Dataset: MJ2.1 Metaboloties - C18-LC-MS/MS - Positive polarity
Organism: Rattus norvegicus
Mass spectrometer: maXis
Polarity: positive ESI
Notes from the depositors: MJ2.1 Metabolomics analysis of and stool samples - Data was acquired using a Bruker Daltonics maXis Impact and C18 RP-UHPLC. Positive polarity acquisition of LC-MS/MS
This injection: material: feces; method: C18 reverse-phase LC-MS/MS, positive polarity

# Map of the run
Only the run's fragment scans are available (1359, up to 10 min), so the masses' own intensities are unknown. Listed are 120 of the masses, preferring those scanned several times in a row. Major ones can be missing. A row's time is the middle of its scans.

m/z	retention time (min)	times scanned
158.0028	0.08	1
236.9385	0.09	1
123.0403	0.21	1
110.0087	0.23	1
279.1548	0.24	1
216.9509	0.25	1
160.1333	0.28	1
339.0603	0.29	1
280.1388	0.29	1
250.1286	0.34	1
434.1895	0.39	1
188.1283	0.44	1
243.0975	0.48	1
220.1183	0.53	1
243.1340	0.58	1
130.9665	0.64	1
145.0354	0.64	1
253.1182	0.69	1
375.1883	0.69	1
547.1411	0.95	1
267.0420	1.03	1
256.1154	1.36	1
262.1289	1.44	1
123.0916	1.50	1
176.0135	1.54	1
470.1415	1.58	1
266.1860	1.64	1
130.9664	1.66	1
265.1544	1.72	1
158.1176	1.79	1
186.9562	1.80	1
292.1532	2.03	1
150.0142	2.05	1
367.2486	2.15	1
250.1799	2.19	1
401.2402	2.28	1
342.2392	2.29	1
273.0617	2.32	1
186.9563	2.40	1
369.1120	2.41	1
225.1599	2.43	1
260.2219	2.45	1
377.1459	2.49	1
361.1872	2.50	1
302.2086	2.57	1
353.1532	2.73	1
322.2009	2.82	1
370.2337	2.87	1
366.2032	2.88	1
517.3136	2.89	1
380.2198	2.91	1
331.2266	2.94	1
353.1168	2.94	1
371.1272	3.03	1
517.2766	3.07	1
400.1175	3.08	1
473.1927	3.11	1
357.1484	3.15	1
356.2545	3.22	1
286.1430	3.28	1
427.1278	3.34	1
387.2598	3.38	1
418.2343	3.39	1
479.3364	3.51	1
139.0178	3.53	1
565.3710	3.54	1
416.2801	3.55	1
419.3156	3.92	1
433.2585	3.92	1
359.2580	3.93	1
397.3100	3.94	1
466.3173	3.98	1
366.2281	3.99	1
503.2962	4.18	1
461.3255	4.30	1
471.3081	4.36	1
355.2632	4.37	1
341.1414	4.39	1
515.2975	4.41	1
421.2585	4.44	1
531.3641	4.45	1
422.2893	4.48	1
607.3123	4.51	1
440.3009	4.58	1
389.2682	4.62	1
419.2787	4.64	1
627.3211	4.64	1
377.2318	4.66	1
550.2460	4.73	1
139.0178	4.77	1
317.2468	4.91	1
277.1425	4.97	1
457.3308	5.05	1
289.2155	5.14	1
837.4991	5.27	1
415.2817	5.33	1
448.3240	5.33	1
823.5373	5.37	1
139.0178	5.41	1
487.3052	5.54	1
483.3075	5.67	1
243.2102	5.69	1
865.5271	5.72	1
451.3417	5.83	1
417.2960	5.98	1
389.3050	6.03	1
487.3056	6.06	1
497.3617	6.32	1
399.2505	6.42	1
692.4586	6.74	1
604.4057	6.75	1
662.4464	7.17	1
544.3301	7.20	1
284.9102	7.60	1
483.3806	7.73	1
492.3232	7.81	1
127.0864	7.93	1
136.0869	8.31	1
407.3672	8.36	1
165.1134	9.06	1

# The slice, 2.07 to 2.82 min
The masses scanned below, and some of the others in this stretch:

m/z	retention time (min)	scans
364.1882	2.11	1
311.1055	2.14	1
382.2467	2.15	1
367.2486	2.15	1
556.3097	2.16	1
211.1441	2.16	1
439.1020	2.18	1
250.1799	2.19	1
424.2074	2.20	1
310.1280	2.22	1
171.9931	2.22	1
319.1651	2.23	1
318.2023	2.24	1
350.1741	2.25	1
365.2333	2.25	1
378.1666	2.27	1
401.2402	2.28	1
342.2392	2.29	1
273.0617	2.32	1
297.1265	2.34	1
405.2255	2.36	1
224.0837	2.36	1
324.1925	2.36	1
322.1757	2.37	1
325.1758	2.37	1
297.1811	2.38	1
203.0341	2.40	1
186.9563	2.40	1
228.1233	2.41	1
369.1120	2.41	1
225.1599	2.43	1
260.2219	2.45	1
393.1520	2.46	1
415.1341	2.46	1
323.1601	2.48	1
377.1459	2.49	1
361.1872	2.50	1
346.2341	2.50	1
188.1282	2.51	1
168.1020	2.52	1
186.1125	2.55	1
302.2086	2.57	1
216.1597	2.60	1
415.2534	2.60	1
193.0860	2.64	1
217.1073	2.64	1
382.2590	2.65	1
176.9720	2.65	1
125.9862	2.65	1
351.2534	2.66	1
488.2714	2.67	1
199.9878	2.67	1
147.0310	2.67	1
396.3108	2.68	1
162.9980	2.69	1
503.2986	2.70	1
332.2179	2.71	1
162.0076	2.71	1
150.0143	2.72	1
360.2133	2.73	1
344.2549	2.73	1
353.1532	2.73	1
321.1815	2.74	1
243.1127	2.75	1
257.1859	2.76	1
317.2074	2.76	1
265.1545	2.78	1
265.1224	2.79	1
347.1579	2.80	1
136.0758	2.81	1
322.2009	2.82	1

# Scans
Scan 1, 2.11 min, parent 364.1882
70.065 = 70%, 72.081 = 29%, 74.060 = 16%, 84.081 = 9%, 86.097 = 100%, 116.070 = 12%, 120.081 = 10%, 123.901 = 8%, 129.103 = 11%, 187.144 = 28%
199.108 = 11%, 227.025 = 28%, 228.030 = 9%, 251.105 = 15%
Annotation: C15H30N3O5S+; most likely C15H29N3O5S as [M+H]+. No structure assigned. This scan alone may not settle the call.
Peaks:
- 251.105 = C9H19N2O4S+
- 199.108 = C9H15N2O3+
- 187.144 = C9H19N2O2+
- 129.103 = C6H13N2O+
- 120.081 = C8H10N+
- 116.070 = C5H10NO2+
- 86.097 = C5H12N+
- 84.081 = C5H10N+
- 74.060 = C3H8NO+
- 72.081 = C4H10N+
- 70.065 = C4H8N+

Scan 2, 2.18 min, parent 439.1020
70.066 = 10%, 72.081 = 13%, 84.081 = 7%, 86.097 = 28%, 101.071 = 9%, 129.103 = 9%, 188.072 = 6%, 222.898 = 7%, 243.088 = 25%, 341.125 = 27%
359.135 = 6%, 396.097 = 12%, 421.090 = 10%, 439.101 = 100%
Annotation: Tentatively Cc1cc2nc3c(O)nc(=O)nc-3n(CC(O)C(O)C3COP(=O)(O)O3)c2cc1C (C17H19N4O8P, [M+H]+). This scan alone may not settle the call.
Candidates for C17H19N4O8P [M+H]+, with the chance of each:
- Cc1cc2nc3c(O)nc(=O)nc-3n(CC(O)C(O)C3COP(=O)(O)O3)c2cc1C: 0.54
- not listed: 0.46
Peaks:
- 439.101 = C17H20N4O8P+ (precursor)
- 421.090 = C17H18N4O7P+ loss of H2O
- 396.097 = C16H19N3O7P+ loss of HNCO
- 359.135 = C17H19N4O5+ loss of HPO3
- 341.125 = C17H17N4O4+ loss of H3PO4
- 243.088 = C12H11N4O2+
- 129.103 = C6H13N2O+
- 101.071 = C4H9N2O+
- 86.097 = C5H12N+
- 84.081 = C5H10N+
- 72.081 = C4H10N+
- 70.066 = C4H8N+

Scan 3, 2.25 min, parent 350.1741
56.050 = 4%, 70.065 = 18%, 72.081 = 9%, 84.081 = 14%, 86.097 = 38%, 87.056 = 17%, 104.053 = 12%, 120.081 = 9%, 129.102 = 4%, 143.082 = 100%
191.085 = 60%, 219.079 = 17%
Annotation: C14H28N3O5S+; most likely C14H27N3O5S as [M+H]+. No structure assigned. Class: Carboxylic acids and derivatives.
Candidates for C14H27N3O5S [M+H]+, with the chance of each:
- Ser-Met-Leu, CSCCC(NC(=O)C(N)CO)C(=O)NC(CC(C)C)C(=O)O: 0.20
- Ser-Met-Ile, CCC(C)C(NC(=O)C(CCSC)NC(=O)C(N)CO)C(=O)O: 0.10
- not listed: 0.70
Peaks:
- 219.079 = C8H15N2O3S+
- 191.085 = C7H15N2O2S+
- 143.082 = C6H11N2O2+
- 129.102 = C6H13N2O+
- 120.081 = C8H10N+
- 104.053 = C4H10NS+
- 87.056 = C3H7N2O+
- 86.097 = C5H12N+
- 84.081 = C5H10N+
- 72.081 = C4H10N+
- 70.065 = C4H8N+
- 56.050 = C3H6N+

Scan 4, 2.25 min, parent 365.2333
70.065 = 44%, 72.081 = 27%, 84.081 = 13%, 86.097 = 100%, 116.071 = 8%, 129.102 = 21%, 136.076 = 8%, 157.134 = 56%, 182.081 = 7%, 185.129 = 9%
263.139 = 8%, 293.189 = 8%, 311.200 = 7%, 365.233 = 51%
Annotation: Tentative formulas, best first: C22H29N4O+, score 0.57. Top candidate: [M+H]+ of C22H28N4O. Under C22H29N4O+: fragment formulas: 157.134 C8H17N2O+, 136.076 C8H10NO+, 129.102 C6H13N2O+, 86.097 C5H12N+, 84.081 C5H10N+, 72.081 C4H10N+, 70.065 C4H8N+.

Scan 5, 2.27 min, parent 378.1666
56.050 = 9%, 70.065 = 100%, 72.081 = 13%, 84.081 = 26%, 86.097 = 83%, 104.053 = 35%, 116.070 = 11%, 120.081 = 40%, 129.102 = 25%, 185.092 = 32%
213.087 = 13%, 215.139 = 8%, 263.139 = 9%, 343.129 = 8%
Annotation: Likely Pro-Asp-Phe, O=C(O)CC(NC(=O)C1CCCN1)C(=O)NC(Cc1ccccc1)C(=O)O or a close isomer (C18H23N3O6, [M+H]+).
Peaks:
- 343.129 = C18H19N2O5+ loss of H2O + NH3
- 263.139 = C14H19N2O3+
- 215.139 = C10H19N2O3+
- 213.087 = C9H13N2O4+
- 185.092 = C8H13N2O3+
- 129.102 = C6H13N2O+
- 120.081 = C8H10N+
- 116.070 = C5H10NO2+
- 86.097 = C5H12N+
- 84.081 = C5H10N+
- 72.081 = C4H10N+
- 70.065 = C4H8N+
- 56.050 = C3H6N+

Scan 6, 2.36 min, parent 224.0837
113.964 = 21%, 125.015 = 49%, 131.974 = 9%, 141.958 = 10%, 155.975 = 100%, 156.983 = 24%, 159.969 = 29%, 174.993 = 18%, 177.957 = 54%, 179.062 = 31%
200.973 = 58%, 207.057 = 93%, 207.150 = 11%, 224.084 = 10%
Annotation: The ion is C12H15ClNO+. Some main peaks are unassigned, so the spectrum may be mixed.

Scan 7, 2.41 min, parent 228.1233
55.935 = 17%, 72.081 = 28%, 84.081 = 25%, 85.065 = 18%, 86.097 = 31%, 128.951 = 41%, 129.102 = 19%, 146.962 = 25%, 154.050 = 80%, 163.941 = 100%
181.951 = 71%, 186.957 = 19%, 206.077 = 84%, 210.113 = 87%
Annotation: Best ion formula, uncertain: C11H18NO4+.

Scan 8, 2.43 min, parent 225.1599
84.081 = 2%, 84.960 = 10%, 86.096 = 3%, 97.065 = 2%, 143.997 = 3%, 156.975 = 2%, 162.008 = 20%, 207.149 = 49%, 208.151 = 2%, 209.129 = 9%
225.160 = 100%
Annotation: C12H21N2O2+; most likely C12H20N2O2 as [M+H]+. No structure assigned.
Peaks:
- 225.160 = C12H21N2O2+ (precursor)
- 209.129 = C11H17N2O2+ loss of CH4
- 207.149 = C12H19N2O+ loss of H2O
- 97.065 = C6H9O+
- 86.096 = C5H12N+
- 84.081 = C5H10N+

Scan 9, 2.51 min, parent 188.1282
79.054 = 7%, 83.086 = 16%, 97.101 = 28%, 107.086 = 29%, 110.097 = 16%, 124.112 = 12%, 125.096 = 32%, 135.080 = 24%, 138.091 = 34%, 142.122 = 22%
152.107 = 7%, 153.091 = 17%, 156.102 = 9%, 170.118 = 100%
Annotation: Tentatively 9-amino-9-oxononanoic acid, NC(=O)CCCCCCCC(=O)O (C9H17NO3, [M+H]+). Class: Fatty Acyls.
Candidates for C9H17NO3 [M+H]+, with the chance of each:
- 9-amino-9-oxononanoic acid, NC(=O)CCCCCCCC(=O)O: 0.51
- 8-amino-7-oxononanoic acid, CC(N)C(=O)CCCCCC(=O)O: 0.07
- 8-amino-2-methyl-8-oxooctanoic acid, CC(CCCCCC(N)=O)C(=O)O: 0.05
- not listed: 0.37
Peaks:
- 170.118 = C9H16NO2+ loss of H2O
- 156.102 = C8H14NO2+ loss of CH4O
- 153.091 = C9H13O2+ loss of H2O + NH3
- 152.107 = C9H14NO+ loss of 2 H2O
- 142.122 = C8H16NO+ loss of CH2O2
- 138.091 = C8H12NO+
- 135.080 = C9H11O+ loss of 2 H2O + NH3
- 125.096 = C8H13O+ loss of CH5NO2
- 124.112 = C8H14N+ loss of CH2O2 + H2O
- 110.097 = C7H12N+ loss of C2H6O3
- 107.086 = C8H11+
- 97.101 = C7H13+ loss of C2H5NO3
- 83.086 = C6H11+
- 79.054 = C6H7+

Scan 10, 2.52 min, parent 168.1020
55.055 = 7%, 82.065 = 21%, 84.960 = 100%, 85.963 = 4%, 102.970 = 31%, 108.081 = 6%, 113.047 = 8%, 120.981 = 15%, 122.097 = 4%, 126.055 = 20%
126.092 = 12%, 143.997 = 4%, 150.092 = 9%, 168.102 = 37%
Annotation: The ion is C9H14NO2+. Some main peaks are unassigned, so the spectrum may be mixed.

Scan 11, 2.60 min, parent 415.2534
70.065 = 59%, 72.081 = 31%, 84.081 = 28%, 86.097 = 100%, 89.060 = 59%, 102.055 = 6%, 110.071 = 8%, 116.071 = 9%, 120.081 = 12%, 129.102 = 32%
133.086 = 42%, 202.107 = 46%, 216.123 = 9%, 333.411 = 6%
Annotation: Low-mass fragments fit 133.086 C6H13O3+, 129.102 C6H13N2O+, 120.081 C8H10N+, 116.071 C5H10NO2+, 110.071 C5H8N3+, 102.055 C4H8NO2+, 89.060 C4H9O2+, 86.097 C5H12N+, 84.081 C5H10N+, 72.081 C4H10N+, 70.065 C4H8N+. Commonly read as 133.086 (polyethylene glycol unit), 89.060 (polyethylene glycol unit), 86.097 (leucine or isoleucine immonium), though other structures fit.

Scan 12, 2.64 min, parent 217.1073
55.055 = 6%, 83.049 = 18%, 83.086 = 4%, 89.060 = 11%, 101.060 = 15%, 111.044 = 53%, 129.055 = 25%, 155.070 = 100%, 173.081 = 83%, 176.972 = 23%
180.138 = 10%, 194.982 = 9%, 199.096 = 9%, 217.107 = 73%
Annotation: Tentatively Lactone G (AA-DEG), O=C1CCCCC(=O)OCCOCCO1 (C10H16O5, [M+H]+).
Candidates for C10H16O5 [M+H]+, with the chance of each:
- Lactone G (AA-DEG), O=C1CCCCC(=O)OCCOCCO1: 0.61
- not listed: 0.39
Peaks:
- 217.107 = C10H17O5+ (precursor)
- 199.096 = C10H15O4+ loss of H2O
- 173.081 = C8H13O4+ loss of C2H4O
- 155.070 = C8H11O3+ loss of C2H6O2
- 129.055 = C6H9O3+ loss of C4H8O2
- 111.044 = C6H7O2+
- 101.060 = C5H9O2+
- 89.060 = C4H9O2+
- 83.086 = C6H11+
- 83.049 = C5H7O+
- 55.055 = C4H7+

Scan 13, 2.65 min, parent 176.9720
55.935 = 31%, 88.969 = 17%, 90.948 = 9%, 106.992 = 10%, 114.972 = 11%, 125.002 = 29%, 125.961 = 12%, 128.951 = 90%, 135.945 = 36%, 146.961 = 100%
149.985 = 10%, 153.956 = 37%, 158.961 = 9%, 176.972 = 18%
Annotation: Reads as inorganic or metal-containing ion.

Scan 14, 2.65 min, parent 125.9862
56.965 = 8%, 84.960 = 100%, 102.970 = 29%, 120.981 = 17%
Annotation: Likely calcium adduct ion: CaC3H4NO2+.

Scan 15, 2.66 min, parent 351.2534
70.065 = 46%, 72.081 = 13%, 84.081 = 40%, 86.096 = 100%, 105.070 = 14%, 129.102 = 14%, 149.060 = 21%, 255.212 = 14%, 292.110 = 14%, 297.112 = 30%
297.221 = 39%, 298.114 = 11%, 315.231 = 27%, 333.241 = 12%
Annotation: Precursor loses 3 H2O to 297.221. Low-mass fragments fit 129.102 C6H13N2O+, 105.070 C8H9+, 86.096 C5H12N+, 84.081 C5H10N+, 72.081 C4H10N+, 70.065 C4H8N+. Commonly read as 86.096 (leucine or isoleucine immonium), 84.081 (lysine or pipecolate immonium), 70.065 (proline immonium), though other structures fit.

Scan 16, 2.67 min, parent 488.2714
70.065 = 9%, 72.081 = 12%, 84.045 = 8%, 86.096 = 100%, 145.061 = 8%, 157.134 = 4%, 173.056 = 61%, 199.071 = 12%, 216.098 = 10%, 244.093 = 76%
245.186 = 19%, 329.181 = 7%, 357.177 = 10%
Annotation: Best ion formula, uncertain: C21H38N5O8+.
Peaks:
- 357.177 = C15H25N4O6+
- 329.181 = C14H25N4O5+
- 245.186 = C12H25N2O3+
- 244.093 = C9H14N3O5+
- 216.098 = C8H14N3O4+
- 199.071 = C8H11N2O4+
- 173.056 = C6H9N2O4+
- 157.134 = C8H17N2O+
- 145.061 = C5H9N2O3+
- 86.096 = C5H12N+
- 84.045 = C4H6NO+
- 72.081 = C4H10N+
- 70.065 = C4H8N+

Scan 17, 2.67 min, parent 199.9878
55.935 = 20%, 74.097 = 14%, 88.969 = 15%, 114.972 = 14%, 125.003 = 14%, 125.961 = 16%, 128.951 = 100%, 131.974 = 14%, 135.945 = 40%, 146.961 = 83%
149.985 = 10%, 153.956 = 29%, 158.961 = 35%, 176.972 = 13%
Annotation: Reads as inorganic or metal-containing ion.

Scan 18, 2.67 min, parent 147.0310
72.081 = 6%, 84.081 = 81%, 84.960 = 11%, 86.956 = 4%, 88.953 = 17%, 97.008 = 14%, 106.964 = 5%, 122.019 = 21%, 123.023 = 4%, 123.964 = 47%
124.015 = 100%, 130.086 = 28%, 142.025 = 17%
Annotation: Unknown.

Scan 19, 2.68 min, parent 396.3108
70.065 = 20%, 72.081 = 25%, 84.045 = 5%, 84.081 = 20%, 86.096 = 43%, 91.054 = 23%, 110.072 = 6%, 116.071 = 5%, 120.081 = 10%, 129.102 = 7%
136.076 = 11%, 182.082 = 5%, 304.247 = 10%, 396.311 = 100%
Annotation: Best ion formula, uncertain: C23H42NO4+. Another ion of the same compound would help confirm this.
Peaks:
- 396.311 = C23H42NO4+ (precursor)
- 182.082 = C9H12NO3+
- 136.076 = C8H10NO+
- 120.081 = C8H10N+
- 116.071 = C5H10NO2+
- 91.054 = C7H7+
- 86.096 = C5H12N+
- 84.081 = C5H10N+
- 84.045 = C4H6NO+
- 72.081 = C4H10N+
- 70.065 = C4H8N+

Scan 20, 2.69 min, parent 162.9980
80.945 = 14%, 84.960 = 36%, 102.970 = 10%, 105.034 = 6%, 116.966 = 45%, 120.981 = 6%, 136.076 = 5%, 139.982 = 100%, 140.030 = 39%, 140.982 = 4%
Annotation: Reads as inorganic or metal-containing ion. This scan alone may not settle the call.

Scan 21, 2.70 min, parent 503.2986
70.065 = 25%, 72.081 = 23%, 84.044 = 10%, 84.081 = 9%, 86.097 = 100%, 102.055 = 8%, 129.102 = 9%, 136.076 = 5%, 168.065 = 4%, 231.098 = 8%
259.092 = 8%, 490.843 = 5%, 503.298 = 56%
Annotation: Low-mass fragments fit 136.076 C8H10NO+, 129.102 C6H13N2O+, 102.055 C4H8NO2+, 86.097 C5H12N+, 84.081 C5H10N+, 84.044 C4H6NO+, 72.081 C4H10N+, 70.065 C4H8N+. Commonly read as 86.097 (leucine or isoleucine immonium), 70.065 (proline immonium), though other structures fit.

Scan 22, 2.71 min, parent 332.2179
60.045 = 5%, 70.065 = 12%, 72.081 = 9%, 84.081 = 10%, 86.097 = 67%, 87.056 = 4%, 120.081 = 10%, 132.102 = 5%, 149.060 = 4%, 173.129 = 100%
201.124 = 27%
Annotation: C15H30N3O5+; most likely C15H29N3O5 as [M+H]+. No structure assigned.
Candidates for C15H29N3O5 [M+H]+, with the chance of each:
- Ser-Ile-Ile, CCC(C)C(NC(=O)C(NC(=O)C(N)CO)C(C)CC)C(=O)O: 0.16
- Ser-Ile-Leu, CCC(C)C(NC(=O)C(N)CO)C(=O)NC(CC(C)C)C(=O)O: 0.10
- Ser-Leu-Leu, CC(C)CC(NC(=O)C(CC(C)C)NC(=O)C(N)CO)C(=O)O: 0.04
- Ser-Leu-Ile, CCC(C)C(NC(=O)C(CC(C)C)NC(=O)C(N)CO)C(=O)O: 0.04
- not listed: 0.66
Peaks:
- 201.124 = C9H17N2O3+
- 173.129 = C8H17N2O2+
- 149.060 = C9H9O2+
- 132.102 = C6H14NO2+
- 120.081 = C8H10N+
- 87.056 = C3H7N2O+
- 86.097 = C5H12N+
- 84.081 = C5H10N+
- 72.081 = C4H10N+
- 70.065 = C4H8N+
- 60.045 = C2H6NO+

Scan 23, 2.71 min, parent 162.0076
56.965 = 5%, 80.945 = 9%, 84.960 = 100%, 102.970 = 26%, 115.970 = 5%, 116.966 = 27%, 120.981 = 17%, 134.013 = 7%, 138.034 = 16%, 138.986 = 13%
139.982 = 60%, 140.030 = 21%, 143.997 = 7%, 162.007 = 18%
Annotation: Reads as inorganic or metal-containing ion.

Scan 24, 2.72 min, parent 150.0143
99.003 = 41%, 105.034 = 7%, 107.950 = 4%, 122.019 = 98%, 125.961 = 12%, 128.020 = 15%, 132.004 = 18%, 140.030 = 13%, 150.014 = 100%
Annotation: Precursor loses H2O to 132.004, CO to 122.019.

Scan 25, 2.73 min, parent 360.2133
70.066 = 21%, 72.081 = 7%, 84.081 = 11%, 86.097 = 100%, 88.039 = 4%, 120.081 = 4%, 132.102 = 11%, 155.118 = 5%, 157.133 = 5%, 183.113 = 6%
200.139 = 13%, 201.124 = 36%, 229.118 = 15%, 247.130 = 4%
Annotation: C16H30N3O6+; most likely C16H29N3O6 as [M+H]+. No structure assigned.
Candidates for C16H29N3O6 [M+H]+, with the chance of each:
- Ile-Asp-Ile, CCC(C)C(N)C(=O)NC(CC(=O)O)C(=O)NC(C(=O)O)C(C)CC: 0.13
- Leu-Asp-Ile, CCC(C)C(NC(=O)C(CC(=O)O)NC(=O)C(N)CC(C)C)C(=O)O: 0.08
- Ile-Asp-Leu, CCC(C)C(N)C(=O)NC(CC(=O)O)C(=O)NC(CC(C)C)C(=O)O: 0.06
- Leu-Asp-Leu, CC(C)CC(N)C(=O)NC(CC(=O)O)C(=O)NC(CC(C)C)C(=O)O: 0.06
- not listed: 0.67
Peaks:
- 229.118 = C10H17N2O4+
- 201.124 = C9H17N2O3+
- 200.139 = C9H18N3O2+
- 183.113 = C9H15N2O2+
- 157.133 = C8H17N2O+
- 155.118 = C8H15N2O+
- 132.102 = C6H14NO2+
- 120.081 = C8H10N+
- 88.039 = C3H6NO2+
- 86.097 = C5H12N+
- 84.081 = C5H10N+
- 72.081 = C4H10N+
- 70.066 = C4H8N+

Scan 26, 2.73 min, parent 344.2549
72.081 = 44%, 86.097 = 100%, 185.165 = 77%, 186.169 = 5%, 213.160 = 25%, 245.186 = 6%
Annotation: C17H34N3O4+; most likely C17H33N3O4 as [M+H]+. No structure assigned. Class: Polypeptides.
Candidates for C17H33N3O4 [M+H]+, with the chance of each:
- Val-Ile-Ile, CCC(C)C(NC(=O)C(NC(=O)C(N)C(C)C)C(C)CC)C(=O)O: 0.06
- Val-Ile-Leu, CCC(C)C(NC(=O)C(N)C(C)C)C(=O)NC(CC(C)C)C(=O)O: 0.04
- Val-Leu-Ile, CCC(C)C(NC(=O)C(CC(C)C)NC(=O)C(N)C(C)C)C(=O)O: 0.03
- not listed: 0.87
Peaks:
- 245.186 = C12H25N2O3+ loss of C5H9NO
- 213.160 = C11H21N2O2+
- 185.165 = C10H21N2O+
- 86.097 = C5H12N+
- 72.081 = C4H10N+

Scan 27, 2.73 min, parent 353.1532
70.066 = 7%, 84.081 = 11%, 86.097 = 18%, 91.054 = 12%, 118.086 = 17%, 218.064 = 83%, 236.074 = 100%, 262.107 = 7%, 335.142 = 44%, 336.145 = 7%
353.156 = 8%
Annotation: Precursor loses H2O to 335.142. Tentative formulas, best first: C17H25N2O4S+, score 0.85. Top candidate: [M+H]+ of C17H24N2O4S. Under C17H25N2O4S+: fragment formulas: 335.142 C17H23N2O3S+, 262.107 C14H16NO4+, 236.074 C12H14NO2S+, 218.064 C12H12NOS+, 118.086 C5H12NO2+, 91.054 C7H7+, 86.097 C5H12N+, 84.081 C5H10N+, 70.066 C4H8N+.

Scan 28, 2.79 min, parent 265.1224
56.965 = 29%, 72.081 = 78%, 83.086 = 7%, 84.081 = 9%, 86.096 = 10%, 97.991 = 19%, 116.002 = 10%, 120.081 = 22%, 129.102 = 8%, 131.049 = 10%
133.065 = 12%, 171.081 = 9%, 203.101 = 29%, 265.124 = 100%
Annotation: Low-mass fragments fit 129.102 C6H13N2O+, 120.081 C8H10N+, 86.096 C5H12N+, 84.081 C5H10N+, 83.086 C6H11+, 72.081 C4H10N+. Commonly read as 120.081 (phenylalanine immonium), though other structures fit.

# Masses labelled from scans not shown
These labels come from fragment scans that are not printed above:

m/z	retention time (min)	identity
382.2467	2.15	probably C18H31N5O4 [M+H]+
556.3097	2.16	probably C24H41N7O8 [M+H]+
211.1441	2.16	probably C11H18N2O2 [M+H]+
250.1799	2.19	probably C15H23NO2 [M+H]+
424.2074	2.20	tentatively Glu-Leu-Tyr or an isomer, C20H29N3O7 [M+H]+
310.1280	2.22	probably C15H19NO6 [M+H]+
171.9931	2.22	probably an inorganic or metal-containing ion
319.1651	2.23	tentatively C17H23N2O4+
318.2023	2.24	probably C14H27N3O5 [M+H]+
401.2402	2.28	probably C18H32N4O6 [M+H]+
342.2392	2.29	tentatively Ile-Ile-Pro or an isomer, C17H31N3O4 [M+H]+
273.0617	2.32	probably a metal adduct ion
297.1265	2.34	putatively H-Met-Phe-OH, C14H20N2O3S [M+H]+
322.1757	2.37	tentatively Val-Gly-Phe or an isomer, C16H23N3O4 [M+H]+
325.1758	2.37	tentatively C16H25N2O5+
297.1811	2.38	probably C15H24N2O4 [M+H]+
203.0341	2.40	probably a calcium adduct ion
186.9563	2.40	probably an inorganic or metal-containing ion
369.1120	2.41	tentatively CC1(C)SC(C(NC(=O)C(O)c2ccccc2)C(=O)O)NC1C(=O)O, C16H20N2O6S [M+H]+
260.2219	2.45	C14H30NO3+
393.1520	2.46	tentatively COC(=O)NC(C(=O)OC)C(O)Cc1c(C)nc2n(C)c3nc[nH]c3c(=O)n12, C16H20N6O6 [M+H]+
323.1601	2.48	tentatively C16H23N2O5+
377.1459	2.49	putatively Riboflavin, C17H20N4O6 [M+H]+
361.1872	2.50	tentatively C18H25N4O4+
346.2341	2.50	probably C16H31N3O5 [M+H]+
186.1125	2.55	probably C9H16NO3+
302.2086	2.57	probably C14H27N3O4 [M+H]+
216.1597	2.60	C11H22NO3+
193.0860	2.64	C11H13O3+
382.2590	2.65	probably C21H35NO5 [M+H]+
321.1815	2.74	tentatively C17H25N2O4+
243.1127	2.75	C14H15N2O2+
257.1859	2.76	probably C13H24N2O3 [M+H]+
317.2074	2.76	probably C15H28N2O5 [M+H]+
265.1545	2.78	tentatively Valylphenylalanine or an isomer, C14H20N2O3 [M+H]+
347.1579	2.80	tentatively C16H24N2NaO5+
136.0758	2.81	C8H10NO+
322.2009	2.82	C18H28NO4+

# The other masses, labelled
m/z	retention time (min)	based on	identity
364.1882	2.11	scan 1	probably C15H29N3O5S [M+H]+
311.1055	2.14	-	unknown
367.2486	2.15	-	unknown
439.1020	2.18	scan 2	tentatively Cc1cc2nc3c(O)nc(=O)nc-3n(CC(O)C(O)C3COP(=O)(O)O3)c2cc1C, C17H19N4O8P [M+H]+
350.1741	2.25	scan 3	probably C14H27N3O5S [M+H]+
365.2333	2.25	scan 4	unknown
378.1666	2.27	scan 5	likely Pro-Asp-Phe or an isomer, C18H23N3O6 [M+H]+
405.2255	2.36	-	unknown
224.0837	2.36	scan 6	probably C12H15ClNO+ (the spectrum may be mixed)
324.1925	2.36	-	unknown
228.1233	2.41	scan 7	tentatively C11H18NO4+
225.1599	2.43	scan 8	probably C12H20N2O2 [M+H]+
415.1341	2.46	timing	probably [M+Na]+ of the molecule that gives 393.1520 (C16H20N6O6)
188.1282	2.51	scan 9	tentatively 9-amino-9-oxononanoic acid, C9H17NO3 [M+H]+
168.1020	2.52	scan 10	probably C9H14NO2+ (the spectrum may be mixed)
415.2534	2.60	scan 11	unknown
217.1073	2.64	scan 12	tentatively Lactone G (AA-DEG), C10H16O5 [M+H]+, usually a lab contaminant
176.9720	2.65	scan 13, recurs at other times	probably an inorganic or metal-containing ion (perhaps background, or a peak's tail)
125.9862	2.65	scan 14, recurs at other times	probably a calcium adduct ion (perhaps background, or a peak's tail)
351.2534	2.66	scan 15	unknown
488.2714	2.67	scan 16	tentatively C21H38N5O8+
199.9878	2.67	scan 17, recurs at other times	probably an inorganic or metal-containing ion (perhaps background, or a peak's tail)
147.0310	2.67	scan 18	unknown
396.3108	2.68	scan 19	tentatively C23H42NO4+
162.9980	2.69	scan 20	probably an inorganic or metal-containing ion
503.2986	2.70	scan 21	unknown
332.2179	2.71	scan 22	probably C15H29N3O5 [M+H]+
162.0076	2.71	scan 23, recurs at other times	probably an inorganic or metal-containing ion (perhaps background, or a peak's tail)
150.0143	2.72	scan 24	unknown
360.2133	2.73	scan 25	probably C16H29N3O6 [M+H]+
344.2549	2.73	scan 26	probably C17H33N3O4 [M+H]+
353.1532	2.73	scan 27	unknown
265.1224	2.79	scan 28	unknown

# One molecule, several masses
- At 2.46 min, 2 masses probably come from one molecule, tentatively COC(=O)NC(C(=O)OC)C(O)Cc1c(C)nc2n(C)c3nc[nH]c3c(=O)n12 (C16H20N6O6): 393.1520 [M+H]+ and 415.1341 [M+Na]+.